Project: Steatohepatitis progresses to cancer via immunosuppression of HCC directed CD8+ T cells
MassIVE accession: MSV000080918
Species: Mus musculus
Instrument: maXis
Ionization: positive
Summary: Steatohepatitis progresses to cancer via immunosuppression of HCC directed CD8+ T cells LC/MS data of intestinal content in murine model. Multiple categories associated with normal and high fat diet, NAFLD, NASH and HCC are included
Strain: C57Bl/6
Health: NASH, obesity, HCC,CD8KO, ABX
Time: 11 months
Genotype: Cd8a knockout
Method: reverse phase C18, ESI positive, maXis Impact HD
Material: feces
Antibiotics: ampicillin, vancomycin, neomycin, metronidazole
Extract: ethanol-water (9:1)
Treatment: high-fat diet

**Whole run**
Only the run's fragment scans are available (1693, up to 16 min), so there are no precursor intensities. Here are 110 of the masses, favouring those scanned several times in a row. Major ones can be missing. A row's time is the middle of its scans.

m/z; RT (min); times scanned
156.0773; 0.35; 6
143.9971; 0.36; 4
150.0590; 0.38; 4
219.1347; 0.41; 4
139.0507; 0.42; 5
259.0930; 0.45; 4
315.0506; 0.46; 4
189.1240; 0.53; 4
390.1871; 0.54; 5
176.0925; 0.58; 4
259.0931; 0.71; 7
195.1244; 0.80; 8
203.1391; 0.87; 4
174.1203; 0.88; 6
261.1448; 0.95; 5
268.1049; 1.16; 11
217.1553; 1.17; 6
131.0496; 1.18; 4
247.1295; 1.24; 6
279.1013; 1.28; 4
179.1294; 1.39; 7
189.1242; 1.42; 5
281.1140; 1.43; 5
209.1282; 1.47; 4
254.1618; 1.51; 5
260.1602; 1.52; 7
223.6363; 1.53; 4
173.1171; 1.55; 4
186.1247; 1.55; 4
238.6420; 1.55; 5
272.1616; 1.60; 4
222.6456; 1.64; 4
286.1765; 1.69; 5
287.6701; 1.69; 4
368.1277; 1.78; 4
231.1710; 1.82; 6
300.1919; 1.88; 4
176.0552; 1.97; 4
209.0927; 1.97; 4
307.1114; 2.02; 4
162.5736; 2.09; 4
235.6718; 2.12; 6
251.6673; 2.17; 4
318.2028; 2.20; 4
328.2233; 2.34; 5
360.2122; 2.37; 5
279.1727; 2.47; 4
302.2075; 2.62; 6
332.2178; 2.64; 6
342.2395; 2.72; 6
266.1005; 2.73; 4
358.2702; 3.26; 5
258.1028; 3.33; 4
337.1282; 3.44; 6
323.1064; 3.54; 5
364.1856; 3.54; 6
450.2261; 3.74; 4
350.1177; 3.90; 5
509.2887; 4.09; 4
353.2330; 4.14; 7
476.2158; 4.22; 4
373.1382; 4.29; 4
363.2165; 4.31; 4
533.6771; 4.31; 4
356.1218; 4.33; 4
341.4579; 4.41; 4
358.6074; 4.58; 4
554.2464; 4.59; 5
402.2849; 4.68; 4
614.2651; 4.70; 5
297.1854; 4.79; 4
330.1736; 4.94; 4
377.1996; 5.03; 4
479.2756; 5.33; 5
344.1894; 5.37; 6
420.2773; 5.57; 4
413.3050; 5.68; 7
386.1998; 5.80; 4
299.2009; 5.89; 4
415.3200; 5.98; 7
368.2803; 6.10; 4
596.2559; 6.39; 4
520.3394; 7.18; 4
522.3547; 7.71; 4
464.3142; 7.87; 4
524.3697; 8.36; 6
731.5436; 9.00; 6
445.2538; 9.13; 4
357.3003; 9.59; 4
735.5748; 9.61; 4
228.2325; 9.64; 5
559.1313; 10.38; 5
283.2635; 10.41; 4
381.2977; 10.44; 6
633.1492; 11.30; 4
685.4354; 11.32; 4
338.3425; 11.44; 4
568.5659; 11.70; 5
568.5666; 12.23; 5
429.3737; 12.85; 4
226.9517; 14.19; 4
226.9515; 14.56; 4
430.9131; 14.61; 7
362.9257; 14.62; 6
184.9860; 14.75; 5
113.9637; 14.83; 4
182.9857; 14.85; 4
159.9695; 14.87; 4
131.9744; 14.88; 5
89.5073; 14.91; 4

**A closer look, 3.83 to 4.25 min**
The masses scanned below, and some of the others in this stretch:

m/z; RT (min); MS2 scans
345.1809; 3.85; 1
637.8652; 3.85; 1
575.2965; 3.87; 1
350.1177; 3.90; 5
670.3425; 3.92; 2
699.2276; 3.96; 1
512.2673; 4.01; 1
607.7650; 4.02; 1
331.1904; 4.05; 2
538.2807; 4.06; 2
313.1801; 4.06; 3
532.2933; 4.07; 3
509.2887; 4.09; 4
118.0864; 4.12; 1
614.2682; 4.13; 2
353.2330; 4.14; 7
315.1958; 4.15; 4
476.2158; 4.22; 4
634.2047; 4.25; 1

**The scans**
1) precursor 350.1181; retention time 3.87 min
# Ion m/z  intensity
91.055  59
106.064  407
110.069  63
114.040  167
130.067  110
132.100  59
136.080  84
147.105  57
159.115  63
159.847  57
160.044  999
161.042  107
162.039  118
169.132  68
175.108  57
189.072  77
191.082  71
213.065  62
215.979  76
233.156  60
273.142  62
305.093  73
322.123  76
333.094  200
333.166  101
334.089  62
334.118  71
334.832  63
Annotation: [M+H]+ of C16H19N3O4S; a weak lead is Ampicillin, CC1(C)SC2C(NC(=O)C(N)c3ccccc3)C(=O)N2C1C(=O)O or something close to it. Class: Lactams.
Assigned peaks: m/z 91.055 C7H7+; m/z 106.064 C7H8N+; m/z 136.080 C5H14NOS+; m/z 159.115 C12H15+; m/z 160.044 C6H10NO2S+; m/z 161.042 C10H9S+; m/z 175.108 C7H15N2O3+; m/z 191.082 C10H11N2O2+; m/z 213.065 C12H9N2O2+; m/z 305.093 C15H17N2O3S+ (CH3NO lost); m/z 322.123 C15H20N3O3S+ (CO lost); m/z 333.094 C16H17N2O4S+ (NH3 lost)

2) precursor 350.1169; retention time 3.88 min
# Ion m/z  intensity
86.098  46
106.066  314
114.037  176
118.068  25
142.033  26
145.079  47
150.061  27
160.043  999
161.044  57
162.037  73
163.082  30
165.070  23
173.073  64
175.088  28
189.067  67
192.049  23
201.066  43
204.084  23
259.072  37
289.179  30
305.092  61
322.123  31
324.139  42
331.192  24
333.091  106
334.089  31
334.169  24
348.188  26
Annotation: Likely Ampicillin, CC1(C)SC2C(NC(=O)C(N)c3ccccc3)C(=O)N2C1C(=O)O or a close isomer (C16H19N3O4S, [M+H]+). Class: Lactams.
Assigned peaks: m/z 86.098 C5H12N+; m/z 106.066 C7H8N+; m/z 114.037 C5H8NS+; m/z 145.079 C6H13N2S+; m/z 160.043 C6H10NO2S+; m/z 162.037 C9H8NS+; m/z 201.066 C11H9N2O2+; m/z 305.092 C15H17N2O3S+ (CH3NO lost); m/z 333.091 C16H17N2O4S+ (NH3 lost)

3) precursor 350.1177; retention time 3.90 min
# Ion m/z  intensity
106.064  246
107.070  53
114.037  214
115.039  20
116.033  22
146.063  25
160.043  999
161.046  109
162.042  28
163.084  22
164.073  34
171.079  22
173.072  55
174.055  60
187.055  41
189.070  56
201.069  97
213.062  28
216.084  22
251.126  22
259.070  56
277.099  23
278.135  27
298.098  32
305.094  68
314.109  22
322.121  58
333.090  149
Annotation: Likely Ampicillin, CC1(C)SC2C(NC(=O)C(N)c3ccccc3)C(=O)N2C1C(=O)O or a close isomer (C16H19N3O4S, [M+H]+). Class: Lactams.
Assigned peaks: m/z 106.064 C7H8N+; m/z 114.037 C5H8NS+; m/z 160.043 C6H10NO2S+; m/z 173.072 C10H9N2O+; m/z 174.055 C10H8NO2+; m/z 201.069 C8H13N2O2S+; m/z 259.070 C13H11N2O4+ (C3H9NS lost); m/z 305.094 C15H17N2O3S+ (CH3NO lost); m/z 322.121 C15H20N3O3S+ (CO lost); m/z 333.090 C16H17N2O4S+ (NH3 lost)

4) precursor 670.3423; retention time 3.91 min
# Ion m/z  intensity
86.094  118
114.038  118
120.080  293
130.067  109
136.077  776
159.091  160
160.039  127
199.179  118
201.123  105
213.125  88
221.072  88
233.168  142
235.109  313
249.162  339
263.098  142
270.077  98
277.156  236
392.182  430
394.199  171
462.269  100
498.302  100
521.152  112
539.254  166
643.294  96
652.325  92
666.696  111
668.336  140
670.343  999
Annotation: Best formula C38H42F3N7O as [M+H]+; not identified further.
Assigned peaks: m/z 136.077 C8H10NO+; m/z 159.091 C10H11N2+; m/z 201.123 C7H16F3N2O+; m/z 221.072 C14H9N2O+; m/z 233.168 C16H22F+; m/z 670.343 C38H43F3N7O+ precursor

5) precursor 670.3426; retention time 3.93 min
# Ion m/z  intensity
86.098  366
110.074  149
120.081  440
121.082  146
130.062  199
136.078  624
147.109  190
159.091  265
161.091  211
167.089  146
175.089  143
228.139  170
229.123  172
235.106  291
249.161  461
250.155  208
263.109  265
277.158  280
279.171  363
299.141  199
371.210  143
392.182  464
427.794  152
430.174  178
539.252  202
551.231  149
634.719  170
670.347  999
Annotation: Formula only (level 4): C36H41F2N9O2, [M+H]+.
Assigned peaks: m/z 86.098 C5H12N+; m/z 130.062 C4H8N3O2+; m/z 136.078 C5H11FNO2+; m/z 159.091 C10H11N2+; m/z 167.089 C7H13F2O2+; m/z 175.089 C7H12FN2O2+; m/z 263.109 C13H13F2N4+; m/z 670.347 C36H42F2N9O2+ precursor

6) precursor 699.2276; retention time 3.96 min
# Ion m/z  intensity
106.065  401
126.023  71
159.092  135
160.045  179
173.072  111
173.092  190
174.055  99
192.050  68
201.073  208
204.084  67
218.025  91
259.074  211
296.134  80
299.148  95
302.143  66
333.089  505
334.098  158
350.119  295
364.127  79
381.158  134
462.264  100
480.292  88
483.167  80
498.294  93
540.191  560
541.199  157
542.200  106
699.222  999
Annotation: Elutes with scan 2, and together they fit one molecule, C16H19N3O4S, as [M+H]+ there and [2M+H]+ here. That would make the ion C32H39N6O8S2+.
Assigned peaks: m/z 106.065 C7H8N+; m/z 126.023 C2H8NO3S+; m/z 159.092 C10H11N2+; m/z 173.072 C10H9N2O+; m/z 173.092 C7H13N2O3+; m/z 174.055 C10H8NO2+; m/z 204.084 C12H14NS+; m/z 699.222 C32H39N6O8S2+ precursor

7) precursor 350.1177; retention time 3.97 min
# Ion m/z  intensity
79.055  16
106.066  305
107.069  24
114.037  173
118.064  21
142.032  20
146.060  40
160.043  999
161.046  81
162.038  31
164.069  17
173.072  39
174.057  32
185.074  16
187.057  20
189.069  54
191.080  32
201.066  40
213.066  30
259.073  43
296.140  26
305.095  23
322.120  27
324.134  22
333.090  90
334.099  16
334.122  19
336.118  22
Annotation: Likely Ampicillin, CC1(C)SC2C(NC(=O)C(N)c3ccccc3)C(=O)N2C1C(=O)O or a close isomer (C16H19N3O4S, [M+H]+). Class: Lactams.
Assigned peaks: m/z 106.066 C7H8N+; m/z 114.037 C5H8NS+; m/z 146.060 C9H8NO+; m/z 160.043 C6H10NO2S+; m/z 201.066 C11H9N2O2+; m/z 333.090 C16H17N2O4S+ (NH3 lost)

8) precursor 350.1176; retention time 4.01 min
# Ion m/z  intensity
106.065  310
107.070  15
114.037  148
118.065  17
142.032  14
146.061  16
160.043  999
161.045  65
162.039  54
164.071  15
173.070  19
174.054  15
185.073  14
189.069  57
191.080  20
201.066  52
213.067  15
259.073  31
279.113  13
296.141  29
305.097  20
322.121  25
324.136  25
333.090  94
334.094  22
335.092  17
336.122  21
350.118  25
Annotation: The ion is C16H20N3O4S+. Class: Lactams.
Assigned peaks: m/z 106.065 C7H8N+; m/z 114.037 C5H8NS+; m/z 160.043 C6H10NO2S+; m/z 162.039 C9H8NS+; m/z 201.066 C11H9N2O2+; m/z 333.090 C16H17N2O4S+ (NH3 lost); m/z 350.118 C16H20N3O4S+ precursor

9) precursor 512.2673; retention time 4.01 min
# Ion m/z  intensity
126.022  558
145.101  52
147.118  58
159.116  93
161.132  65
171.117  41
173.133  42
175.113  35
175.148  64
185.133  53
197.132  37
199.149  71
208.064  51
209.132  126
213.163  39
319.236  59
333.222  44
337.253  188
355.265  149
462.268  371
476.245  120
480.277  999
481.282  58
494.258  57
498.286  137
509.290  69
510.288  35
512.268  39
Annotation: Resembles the [M+H-H2O]+ spectrum of taurohyocholic acid (CC(CCC(=O)NCCS(=O)(=O)O)C1CCC2C3C(O)C(O)C4CC(O)CCC4(C)C3CCC12C, m/z 498.2884); the precursor differs by +O -H2. Ion formula C26H42NO7S+. The scaffold is a hypothesis.
Assigned peaks: m/z 126.022 C2H8NO3S+; m/z 145.101 C11H13+; m/z 147.118 C11H15+; m/z 159.116 C12H15+; m/z 161.132 C12H17+; m/z 171.117 C13H15+; m/z 173.133 C13H17+; m/z 175.148 C13H19+; m/z 185.133 C14H17+; m/z 197.132 C15H17+; m/z 199.149 C15H19+; m/z 208.064 C7H14NO4S+; m/z 209.132 C16H17+; m/z 213.163 C16H21+; m/z 476.245 C26H38NO5S+ (2 H2O lost); m/z 494.258 C26H40NO6S+ (H2O lost); m/z 512.268 C26H42NO7S+ precursor

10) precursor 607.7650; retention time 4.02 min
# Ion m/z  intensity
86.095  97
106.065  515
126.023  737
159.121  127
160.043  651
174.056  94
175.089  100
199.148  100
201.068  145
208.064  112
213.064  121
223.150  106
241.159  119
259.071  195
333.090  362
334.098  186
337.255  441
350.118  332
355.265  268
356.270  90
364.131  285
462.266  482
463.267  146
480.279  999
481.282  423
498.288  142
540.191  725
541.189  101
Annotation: Low-mass fragments fit 106.065 C7H8N+, 86.095 C5H12N+. No formula scored well. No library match.

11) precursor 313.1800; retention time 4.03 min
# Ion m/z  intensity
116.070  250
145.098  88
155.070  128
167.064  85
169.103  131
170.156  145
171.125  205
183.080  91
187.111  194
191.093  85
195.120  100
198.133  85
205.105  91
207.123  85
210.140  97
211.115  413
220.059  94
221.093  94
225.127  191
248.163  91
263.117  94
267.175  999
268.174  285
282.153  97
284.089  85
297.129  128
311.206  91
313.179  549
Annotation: Ion C20H25O3+, likely [M+H]+ of C20H24O3; structure open.

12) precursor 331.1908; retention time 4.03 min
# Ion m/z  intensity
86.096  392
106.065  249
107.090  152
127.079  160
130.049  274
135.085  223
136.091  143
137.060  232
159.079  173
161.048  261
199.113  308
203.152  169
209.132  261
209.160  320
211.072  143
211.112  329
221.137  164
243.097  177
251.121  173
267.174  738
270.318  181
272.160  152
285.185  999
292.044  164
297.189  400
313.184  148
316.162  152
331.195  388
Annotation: Precursor loses CH2O2 to 285.185, CH2O2 + H2O to 267.174. Low-mass fragments fit 106.065 C7H8N+, 86.096 C5H12N+. No formula scored well. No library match.

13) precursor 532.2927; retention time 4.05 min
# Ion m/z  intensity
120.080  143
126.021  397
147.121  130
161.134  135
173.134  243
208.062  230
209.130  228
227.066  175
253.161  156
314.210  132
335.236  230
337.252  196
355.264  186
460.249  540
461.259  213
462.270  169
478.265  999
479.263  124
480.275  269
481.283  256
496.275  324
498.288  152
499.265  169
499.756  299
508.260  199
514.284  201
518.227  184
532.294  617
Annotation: Ion C26H46NO8S+, likely [M+H]+ of C26H45NO8S; structure open. Class: Steroids and steroid derivatives.
Assigned peaks: m/z 120.080 C8H10N+; m/z 126.021 C2H8NO3S+; m/z 147.121 C8H19S+; m/z 161.134 C12H17+; m/z 173.134 C13H17+; m/z 335.236 C24H31O+; m/z 461.259 C23H41O7S+ (C3H5NO lost); m/z 478.265 C26H40NO5S+ (3 H2O lost); m/z 479.263 C23H43O8S+ (C3H3N lost); m/z 496.275 C26H42NO6S+ (2 H2O lost); m/z 514.284 C26H44NO7S+ (H2O lost); m/z 532.294 C26H46NO8S+ precursor

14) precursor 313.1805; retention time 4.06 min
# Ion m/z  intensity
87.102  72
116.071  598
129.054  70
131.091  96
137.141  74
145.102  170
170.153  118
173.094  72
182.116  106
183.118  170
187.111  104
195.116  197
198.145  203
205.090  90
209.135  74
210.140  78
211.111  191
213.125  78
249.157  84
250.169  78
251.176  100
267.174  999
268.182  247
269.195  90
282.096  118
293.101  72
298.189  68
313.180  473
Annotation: The ion is C20H25O3+.
Assigned peaks: m/z 129.054 C6H9O3+; m/z 145.102 C11H13+; m/z 173.094 C12H13O+; m/z 183.118 C14H15+; m/z 187.111 C13H15O+; m/z 195.116 C15H15+; m/z 211.111 C15H15O+; m/z 213.125 C15H17O+; m/z 267.174 C19H23O+ (CH2O2 lost); m/z 313.180 C20H25O3+ precursor

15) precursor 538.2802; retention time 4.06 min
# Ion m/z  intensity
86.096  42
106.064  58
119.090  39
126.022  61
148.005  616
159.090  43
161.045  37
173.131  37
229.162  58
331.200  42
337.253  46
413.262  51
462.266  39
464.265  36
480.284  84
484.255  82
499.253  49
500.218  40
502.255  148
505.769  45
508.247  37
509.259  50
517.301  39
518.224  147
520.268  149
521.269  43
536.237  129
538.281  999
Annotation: Ion C26H45NNaO7S+, likely [M+Na]+ of C26H45NO7S; structure open. Class: Steroids and steroid derivatives.
Assigned peaks: m/z 86.096 C5H12N+; m/z 119.090 C6H15S+; m/z 126.022 C2H8NO3S+; m/z 161.045 C6H9O5+; m/z 229.162 C13H25OS+; m/z 413.262 C24H38NaO4+; m/z 509.259 C25H42NaO7S+ (CH3N lost); m/z 520.268 C26H43NNaO6S+ (H2O lost); m/z 538.281 C26H45NNaO7S+ precursor

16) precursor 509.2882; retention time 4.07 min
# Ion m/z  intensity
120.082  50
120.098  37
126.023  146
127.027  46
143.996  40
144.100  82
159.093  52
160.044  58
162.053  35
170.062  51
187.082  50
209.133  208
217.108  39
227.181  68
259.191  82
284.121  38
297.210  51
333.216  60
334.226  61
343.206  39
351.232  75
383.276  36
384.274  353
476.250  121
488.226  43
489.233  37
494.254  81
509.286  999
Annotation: Ion C23H45N2O8S+, likely [M+H]+ of C23H44N2O8S; structure open. A better scan would help confirm this.
Assigned peaks: m/z 120.082 C5H14NS+; m/z 126.023 C2H8NO3S+; m/z 143.996 CH6NO5S+; m/z 159.093 C10H11N2+; m/z 217.108 C10H17O5+; m/z 259.191 C14H27O4+; m/z 334.226 C16H32NO6+; m/z 384.274 C21H38NO5+; m/z 509.286 C23H45N2O8S+ precursor
Chance of each structure for C23H44N2O8S [M+H]+: C[N+](C)(C)CC(CC(=O)[O-])OC(=O)CCCCCCCCCCCCC(=O)NCCS(=O)(=O)O (in silico) 15%; not listed 85%

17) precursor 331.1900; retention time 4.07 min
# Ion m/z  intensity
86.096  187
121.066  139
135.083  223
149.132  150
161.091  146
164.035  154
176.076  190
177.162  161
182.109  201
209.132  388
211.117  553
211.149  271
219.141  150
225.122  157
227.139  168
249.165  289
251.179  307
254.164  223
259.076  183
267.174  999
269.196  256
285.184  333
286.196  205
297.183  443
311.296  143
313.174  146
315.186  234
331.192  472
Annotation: Precursor loses CH2O2 to 285.184, CH2O2 + H2O to 267.174. Low-mass fragments fit 86.096 C5H12N+. No formula scored well. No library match.

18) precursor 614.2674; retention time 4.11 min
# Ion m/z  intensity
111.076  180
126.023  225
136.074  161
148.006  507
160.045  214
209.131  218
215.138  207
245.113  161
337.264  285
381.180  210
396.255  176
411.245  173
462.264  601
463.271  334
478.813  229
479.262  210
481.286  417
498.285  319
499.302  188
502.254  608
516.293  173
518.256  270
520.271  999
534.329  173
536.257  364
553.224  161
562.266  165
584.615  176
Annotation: Precursor loses H3PO4 to 516.293. No formula scored well. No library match.

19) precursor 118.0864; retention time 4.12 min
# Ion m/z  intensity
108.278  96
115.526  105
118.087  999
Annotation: Best ion formula, uncertain: C5H12NO2+. A better scan would help confirm this.

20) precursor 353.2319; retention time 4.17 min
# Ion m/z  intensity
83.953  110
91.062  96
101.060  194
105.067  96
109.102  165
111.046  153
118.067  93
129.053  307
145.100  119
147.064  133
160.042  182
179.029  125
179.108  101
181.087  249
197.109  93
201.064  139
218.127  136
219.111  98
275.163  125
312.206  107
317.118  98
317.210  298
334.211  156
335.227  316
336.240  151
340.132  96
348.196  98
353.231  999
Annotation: Best ion formula, uncertain: C20H33O5+.

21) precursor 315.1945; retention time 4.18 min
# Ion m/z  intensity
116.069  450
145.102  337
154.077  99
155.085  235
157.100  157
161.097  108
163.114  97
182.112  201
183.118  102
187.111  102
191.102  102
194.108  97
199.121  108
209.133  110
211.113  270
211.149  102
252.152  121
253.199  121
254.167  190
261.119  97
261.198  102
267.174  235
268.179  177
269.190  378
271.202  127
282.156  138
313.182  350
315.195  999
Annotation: Precursor loses CH2O2 to 269.190. Low-mass fragments fit 145.102 C11H13+. No formula scored well. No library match.

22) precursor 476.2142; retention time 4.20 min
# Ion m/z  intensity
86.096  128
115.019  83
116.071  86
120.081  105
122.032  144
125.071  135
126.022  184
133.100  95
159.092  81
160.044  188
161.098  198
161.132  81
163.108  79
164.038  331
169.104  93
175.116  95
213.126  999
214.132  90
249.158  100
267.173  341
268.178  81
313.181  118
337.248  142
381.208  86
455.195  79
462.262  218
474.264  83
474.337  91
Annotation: Low-mass fragments fit 116.071 C5H10NO2+, 86.096 C5H12N+. No formula scored well. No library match.

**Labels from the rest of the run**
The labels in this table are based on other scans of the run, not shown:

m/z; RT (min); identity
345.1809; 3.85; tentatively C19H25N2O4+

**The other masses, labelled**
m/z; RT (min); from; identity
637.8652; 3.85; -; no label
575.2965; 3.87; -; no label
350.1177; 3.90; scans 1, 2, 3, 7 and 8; likely Ampicillin or an isomer, C16H19N3O4S [M+H]+
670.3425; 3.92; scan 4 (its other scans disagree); probably C38H42F3N7O [M+H]+
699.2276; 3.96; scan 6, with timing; probably [2M+H]+ of the molecule that gives 350.1177 (likely Ampicillin or an isomer)
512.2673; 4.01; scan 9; C26H42NO7S+
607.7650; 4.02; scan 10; no label
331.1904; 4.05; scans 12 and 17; no label
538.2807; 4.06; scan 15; probably C26H45NO7S [M+Na]+
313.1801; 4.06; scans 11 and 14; probably C20H24O3 [M+H]+
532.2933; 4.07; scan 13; probably C26H45NO8S [M+H]+
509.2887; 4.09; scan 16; probably C23H44N2O8S [M+H]+
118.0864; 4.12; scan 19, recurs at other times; tentatively C5H12NO2+ (perhaps background, or a peak's tail)
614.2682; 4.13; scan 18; no label
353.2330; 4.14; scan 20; tentatively C20H33O5+
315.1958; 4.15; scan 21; no label
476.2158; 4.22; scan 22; no label
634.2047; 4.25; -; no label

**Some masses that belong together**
- At 3.90 min, 2 masses probably come from one molecule, likely Ampicillin or an isomer (C16H19N3O4S): 350.1177 [M+H]+ and 699.2276 [2M+H]+.